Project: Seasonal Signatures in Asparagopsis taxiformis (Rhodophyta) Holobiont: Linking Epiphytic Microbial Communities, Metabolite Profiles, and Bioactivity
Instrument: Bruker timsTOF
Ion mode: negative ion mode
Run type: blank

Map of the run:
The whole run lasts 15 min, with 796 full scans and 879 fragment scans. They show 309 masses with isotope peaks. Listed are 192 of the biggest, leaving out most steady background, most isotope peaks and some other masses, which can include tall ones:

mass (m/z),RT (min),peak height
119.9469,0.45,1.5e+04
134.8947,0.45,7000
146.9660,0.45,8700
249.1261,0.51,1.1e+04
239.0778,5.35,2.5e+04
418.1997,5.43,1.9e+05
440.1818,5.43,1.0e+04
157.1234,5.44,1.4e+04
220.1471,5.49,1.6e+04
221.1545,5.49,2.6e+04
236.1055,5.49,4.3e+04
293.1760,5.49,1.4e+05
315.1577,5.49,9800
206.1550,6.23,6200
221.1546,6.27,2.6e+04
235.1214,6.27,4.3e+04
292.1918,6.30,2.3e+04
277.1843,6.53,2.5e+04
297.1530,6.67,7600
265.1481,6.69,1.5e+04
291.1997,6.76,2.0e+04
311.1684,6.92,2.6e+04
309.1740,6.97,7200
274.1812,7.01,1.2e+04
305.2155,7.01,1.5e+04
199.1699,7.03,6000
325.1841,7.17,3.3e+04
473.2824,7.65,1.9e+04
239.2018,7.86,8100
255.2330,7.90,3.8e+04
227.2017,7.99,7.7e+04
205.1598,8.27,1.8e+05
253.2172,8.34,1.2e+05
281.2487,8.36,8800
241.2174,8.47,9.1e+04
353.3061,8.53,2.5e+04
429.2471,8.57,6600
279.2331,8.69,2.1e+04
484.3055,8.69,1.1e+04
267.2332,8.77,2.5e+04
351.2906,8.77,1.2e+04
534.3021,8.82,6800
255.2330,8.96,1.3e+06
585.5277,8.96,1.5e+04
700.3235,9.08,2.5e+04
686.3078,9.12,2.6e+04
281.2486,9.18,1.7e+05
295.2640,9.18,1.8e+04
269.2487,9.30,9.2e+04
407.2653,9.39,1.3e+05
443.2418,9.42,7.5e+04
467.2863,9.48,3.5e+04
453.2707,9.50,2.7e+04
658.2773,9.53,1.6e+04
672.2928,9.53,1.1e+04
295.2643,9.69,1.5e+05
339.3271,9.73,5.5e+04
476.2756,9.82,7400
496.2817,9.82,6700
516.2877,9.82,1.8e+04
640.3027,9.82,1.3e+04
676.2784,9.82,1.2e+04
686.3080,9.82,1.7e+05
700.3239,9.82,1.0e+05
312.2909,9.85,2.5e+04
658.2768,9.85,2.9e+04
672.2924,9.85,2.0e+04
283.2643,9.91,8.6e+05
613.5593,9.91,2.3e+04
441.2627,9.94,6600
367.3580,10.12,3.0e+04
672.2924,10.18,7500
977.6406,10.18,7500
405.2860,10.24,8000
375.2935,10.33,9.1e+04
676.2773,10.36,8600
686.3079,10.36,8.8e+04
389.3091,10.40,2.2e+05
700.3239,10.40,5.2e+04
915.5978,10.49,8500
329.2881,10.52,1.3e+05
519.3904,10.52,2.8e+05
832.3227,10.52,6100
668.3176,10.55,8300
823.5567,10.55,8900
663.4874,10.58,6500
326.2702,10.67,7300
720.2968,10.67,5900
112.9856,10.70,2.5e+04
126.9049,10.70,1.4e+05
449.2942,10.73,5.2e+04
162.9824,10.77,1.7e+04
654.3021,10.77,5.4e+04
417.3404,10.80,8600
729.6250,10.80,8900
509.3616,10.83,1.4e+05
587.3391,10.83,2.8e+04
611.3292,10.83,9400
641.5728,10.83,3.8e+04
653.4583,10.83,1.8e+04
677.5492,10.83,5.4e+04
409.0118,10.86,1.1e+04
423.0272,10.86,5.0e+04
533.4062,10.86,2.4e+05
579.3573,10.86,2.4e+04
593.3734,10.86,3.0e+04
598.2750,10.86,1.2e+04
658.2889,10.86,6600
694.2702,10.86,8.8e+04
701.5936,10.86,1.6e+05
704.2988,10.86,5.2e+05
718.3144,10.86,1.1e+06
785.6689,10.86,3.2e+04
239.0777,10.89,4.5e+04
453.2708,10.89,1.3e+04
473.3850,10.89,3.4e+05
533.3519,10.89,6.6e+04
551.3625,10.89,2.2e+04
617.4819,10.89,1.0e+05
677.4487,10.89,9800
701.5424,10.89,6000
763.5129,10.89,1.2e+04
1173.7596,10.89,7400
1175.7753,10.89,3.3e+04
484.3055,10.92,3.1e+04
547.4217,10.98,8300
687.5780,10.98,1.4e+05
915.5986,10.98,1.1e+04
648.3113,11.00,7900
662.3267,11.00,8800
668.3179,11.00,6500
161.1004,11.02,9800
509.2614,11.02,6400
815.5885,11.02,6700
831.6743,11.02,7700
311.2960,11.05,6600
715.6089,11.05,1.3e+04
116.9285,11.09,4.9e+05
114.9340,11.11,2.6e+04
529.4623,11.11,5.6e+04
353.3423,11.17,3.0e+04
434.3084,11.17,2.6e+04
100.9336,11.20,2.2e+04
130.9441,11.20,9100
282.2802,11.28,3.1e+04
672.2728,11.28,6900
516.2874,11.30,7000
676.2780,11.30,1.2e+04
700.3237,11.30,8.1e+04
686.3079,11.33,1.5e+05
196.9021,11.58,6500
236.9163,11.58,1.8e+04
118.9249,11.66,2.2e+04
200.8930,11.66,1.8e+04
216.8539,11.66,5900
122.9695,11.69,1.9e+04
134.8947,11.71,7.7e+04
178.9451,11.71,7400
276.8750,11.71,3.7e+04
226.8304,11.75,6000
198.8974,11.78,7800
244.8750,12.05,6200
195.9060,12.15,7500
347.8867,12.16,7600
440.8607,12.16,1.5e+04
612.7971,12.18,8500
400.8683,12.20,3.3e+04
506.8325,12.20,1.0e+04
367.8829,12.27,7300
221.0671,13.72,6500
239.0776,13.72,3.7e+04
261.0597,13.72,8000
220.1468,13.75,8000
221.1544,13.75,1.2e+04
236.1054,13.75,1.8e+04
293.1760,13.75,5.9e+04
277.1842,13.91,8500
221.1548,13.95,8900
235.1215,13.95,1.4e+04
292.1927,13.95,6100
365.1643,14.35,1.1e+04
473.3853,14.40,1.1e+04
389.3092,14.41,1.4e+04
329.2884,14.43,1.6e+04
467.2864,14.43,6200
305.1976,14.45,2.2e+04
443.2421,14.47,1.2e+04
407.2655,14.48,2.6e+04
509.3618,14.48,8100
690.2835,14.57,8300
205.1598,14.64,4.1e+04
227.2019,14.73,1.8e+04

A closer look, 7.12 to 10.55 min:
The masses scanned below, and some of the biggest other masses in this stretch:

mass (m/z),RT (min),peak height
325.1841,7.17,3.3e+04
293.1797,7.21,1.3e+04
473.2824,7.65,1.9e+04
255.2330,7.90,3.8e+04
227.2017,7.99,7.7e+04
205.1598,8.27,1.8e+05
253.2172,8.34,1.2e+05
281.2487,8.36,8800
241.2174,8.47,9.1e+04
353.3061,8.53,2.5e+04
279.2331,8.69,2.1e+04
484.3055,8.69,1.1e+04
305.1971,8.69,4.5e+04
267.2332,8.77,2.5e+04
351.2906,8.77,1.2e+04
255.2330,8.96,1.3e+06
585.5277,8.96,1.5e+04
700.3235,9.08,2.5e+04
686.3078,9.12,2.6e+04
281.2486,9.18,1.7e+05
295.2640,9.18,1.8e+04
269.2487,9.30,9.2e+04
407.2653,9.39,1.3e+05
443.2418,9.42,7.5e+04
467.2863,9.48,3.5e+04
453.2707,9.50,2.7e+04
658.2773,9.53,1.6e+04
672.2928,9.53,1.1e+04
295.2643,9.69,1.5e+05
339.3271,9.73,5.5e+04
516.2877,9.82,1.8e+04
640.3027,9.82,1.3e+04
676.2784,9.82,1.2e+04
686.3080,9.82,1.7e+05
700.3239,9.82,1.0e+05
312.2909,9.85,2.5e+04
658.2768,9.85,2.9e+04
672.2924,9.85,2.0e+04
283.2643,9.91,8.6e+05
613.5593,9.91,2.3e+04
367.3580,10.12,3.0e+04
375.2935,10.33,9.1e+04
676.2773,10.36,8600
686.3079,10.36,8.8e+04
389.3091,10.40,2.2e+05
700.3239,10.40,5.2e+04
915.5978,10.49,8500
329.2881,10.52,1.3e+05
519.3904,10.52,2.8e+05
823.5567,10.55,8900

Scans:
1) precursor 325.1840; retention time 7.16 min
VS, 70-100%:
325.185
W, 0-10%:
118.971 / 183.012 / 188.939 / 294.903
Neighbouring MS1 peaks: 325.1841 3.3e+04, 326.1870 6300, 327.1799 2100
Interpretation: Ion formula probably C18H29O3S-. A better scan would help confirm this.

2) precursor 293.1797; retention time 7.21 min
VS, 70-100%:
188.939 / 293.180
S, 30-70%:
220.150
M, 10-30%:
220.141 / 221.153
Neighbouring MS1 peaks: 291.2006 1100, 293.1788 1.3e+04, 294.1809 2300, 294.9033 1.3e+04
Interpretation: The ion is C14H29O4S-. A better scan would help confirm this.

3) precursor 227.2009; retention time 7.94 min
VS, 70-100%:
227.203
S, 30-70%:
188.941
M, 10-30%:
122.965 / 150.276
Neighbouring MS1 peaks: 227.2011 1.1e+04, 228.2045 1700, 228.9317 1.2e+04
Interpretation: Ion formula probably C14H27O2-.

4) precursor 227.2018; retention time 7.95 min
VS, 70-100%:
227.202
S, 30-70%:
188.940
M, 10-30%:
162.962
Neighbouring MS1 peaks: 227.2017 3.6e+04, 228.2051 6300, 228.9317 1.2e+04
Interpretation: Ion formula probably C14H27O2-.

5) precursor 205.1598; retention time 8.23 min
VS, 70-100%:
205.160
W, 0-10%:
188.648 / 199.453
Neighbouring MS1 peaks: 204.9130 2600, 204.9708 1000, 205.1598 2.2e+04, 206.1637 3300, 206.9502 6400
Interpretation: The ion is C14H21O-. A better scan would help confirm this.

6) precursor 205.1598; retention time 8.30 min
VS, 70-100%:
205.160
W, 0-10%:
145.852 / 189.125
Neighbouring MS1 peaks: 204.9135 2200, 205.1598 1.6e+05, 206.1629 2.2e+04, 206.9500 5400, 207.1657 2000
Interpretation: The ion is C14H21O-. A better scan would help confirm this.

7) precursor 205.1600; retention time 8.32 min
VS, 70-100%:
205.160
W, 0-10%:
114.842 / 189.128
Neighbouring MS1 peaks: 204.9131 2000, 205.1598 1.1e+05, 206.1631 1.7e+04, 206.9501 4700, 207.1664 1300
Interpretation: C14H21O-; most likely C14H22O as [M-H]-. No structure assigned. A better scan would help confirm this.
Peak formulas, by exact mass:
189.128 = C13H17O- (loss of CH4)
205.160 = C14H21O- (precursor)

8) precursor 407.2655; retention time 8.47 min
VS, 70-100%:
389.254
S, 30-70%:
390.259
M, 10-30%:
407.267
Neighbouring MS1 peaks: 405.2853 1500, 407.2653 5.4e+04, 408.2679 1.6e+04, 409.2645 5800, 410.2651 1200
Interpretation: Ion formula probably C20H39O8-. A better scan would help confirm this.
Peak formulas, by exact mass:
389.254 = C20H37O7- (loss of H2O)
407.267 = C20H39O8- (precursor)

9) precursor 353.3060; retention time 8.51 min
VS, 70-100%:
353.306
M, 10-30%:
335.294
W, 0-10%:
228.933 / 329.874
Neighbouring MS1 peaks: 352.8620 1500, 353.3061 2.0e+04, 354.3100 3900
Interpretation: Ion formula probably C22H41O3-.

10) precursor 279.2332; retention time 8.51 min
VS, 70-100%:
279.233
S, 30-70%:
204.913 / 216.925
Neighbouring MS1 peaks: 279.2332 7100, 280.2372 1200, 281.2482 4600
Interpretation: The ion is C18H31O2-. A better scan would help confirm this.

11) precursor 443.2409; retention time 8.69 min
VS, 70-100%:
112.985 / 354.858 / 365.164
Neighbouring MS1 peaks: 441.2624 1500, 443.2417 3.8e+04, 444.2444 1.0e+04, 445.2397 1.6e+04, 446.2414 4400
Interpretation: Ion formula probably C24H34F3O4-. This ion alone may not settle the call. Some main peaks are unassigned, so the spectrum may be mixed.

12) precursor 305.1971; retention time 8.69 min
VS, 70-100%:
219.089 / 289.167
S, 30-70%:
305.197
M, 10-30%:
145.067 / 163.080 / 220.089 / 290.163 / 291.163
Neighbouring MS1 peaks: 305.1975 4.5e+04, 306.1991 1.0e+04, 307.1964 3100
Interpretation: Ion formula probably C15H29O6-. A better scan would help confirm this.

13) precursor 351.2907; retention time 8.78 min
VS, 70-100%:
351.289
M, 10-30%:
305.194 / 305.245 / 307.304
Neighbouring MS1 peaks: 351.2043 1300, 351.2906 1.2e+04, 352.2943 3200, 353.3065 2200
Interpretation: Ion formula probably C22H39O3-. A better scan would help confirm this.

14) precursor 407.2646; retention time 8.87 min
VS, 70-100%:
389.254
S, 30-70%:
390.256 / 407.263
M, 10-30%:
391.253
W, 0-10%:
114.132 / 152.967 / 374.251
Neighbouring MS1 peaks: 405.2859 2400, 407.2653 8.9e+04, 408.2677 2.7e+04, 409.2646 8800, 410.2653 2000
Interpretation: Ion formula probably C20H39O8-. A better scan would help confirm this.
Peak formulas, by exact mass:
389.254 = C20H37O7- (loss of H2O)
407.263 = C20H39O8- (precursor)

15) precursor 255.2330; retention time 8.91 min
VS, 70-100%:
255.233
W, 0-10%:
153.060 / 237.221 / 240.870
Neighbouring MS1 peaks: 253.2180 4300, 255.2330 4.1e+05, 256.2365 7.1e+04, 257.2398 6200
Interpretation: The ion is C16H31O2-. A better scan would help confirm this.

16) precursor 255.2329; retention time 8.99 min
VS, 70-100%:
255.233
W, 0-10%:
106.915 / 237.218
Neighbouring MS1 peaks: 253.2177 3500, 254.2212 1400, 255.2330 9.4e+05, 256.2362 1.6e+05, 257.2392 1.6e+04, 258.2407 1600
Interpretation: The ion is C16H31O2-. A better scan would help confirm this.

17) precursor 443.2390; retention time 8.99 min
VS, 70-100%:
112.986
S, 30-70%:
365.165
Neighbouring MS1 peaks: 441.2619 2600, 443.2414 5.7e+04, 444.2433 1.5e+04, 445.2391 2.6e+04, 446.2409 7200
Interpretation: Ion formula probably C24H40ClO3S-. This ion alone may not settle the call. Some main peaks are unassigned, so the spectrum may be mixed.

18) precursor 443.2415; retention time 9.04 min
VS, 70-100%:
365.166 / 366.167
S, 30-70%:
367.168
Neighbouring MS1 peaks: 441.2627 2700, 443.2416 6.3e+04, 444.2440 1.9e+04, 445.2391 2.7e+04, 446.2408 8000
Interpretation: Ion formula probably C20H40ClO8-. This ion alone may not settle the call. Some main peaks are unassigned, so the spectrum may be mixed.

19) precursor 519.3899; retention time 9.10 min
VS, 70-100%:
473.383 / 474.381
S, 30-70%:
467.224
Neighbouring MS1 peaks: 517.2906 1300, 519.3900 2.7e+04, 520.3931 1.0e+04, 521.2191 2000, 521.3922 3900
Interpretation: Ion formula probably C28H55O8-. A better scan would help confirm this. Some main peaks are unassigned, so the spectrum may be mixed.

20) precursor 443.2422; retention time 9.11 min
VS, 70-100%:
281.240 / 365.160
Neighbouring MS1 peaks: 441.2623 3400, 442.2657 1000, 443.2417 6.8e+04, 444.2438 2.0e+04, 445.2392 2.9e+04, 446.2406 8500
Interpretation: The ion is C26H35O6-. A better scan would help confirm this. Some main peaks are unassigned, so the spectrum may be mixed.

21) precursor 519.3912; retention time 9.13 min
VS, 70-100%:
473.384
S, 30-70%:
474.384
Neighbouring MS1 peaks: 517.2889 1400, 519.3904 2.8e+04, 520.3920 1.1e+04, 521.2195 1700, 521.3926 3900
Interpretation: The ion is C28H55O8-. A better scan would help confirm this.
Peak formulas, by exact mass:
473.384 = C27H53O6- (loss of CH2O2)

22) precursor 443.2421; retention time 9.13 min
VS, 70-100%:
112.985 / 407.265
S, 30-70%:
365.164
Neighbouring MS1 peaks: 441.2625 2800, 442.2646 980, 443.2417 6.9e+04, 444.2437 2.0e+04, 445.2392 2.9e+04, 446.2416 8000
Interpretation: The ion is C26H35O6-. A better scan would help confirm this. Some main peaks are unassigned, so the spectrum may be mixed.

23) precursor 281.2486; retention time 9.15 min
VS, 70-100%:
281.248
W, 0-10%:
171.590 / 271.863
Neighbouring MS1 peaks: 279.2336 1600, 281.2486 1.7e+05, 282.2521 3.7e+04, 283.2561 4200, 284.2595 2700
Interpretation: The ion is C18H33O2-. A better scan would help confirm this.

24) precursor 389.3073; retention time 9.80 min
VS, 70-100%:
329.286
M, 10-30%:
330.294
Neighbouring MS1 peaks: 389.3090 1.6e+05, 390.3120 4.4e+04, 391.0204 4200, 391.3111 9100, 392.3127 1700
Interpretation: The ion is C25H41O3-. A better scan would help confirm this.
Chance of each structure for C23H38O [M+CH3COO]-:
16% 3-heptadec-7-enylphenol, CCCCCCCCCC=CCCCCCCc1cccc(O)c1
84% something else
Peak formulas, by exact mass:
329.286 = C23H37O- (loss of C2H4O2)
330.294 = C23H38O-•

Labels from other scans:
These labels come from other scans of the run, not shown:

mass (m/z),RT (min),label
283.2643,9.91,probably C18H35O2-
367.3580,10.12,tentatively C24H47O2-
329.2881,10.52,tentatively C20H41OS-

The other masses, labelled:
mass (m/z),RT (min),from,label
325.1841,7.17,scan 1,tentatively C18H29O3S-
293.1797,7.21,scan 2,probably C14H29O4S-
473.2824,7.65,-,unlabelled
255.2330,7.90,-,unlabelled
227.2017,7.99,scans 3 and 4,tentatively C14H27O2-
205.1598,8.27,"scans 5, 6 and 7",probably C14H22O [M-H]-
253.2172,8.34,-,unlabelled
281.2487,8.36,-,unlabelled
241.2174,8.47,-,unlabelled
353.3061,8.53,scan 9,tentatively C22H41O3-
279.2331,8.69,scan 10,probably C18H31O2-
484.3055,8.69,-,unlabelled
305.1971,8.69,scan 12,tentatively C15H29O6-
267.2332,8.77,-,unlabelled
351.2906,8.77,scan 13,tentatively C22H39O3-
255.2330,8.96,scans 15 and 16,probably C16H31O2-
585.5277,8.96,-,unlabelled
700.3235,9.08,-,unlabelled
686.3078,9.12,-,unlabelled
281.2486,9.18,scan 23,probably C18H33O2-
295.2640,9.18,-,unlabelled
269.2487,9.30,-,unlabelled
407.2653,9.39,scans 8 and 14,tentatively C20H39O8-
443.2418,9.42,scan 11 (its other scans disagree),tentatively C24H34F3O4- (the spectrum may be mixed)
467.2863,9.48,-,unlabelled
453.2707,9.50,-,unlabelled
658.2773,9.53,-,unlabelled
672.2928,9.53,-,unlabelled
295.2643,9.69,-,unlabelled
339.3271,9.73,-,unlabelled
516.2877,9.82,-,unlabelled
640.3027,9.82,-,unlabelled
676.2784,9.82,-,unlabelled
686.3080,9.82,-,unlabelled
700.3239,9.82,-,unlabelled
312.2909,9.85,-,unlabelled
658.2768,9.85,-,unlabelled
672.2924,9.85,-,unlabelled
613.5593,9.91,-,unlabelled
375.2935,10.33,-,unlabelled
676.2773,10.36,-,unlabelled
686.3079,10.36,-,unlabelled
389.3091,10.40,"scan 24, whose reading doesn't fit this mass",unlabelled
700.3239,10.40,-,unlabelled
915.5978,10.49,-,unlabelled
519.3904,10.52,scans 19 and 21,tentatively C28H55O8- (the spectrum may be mixed)
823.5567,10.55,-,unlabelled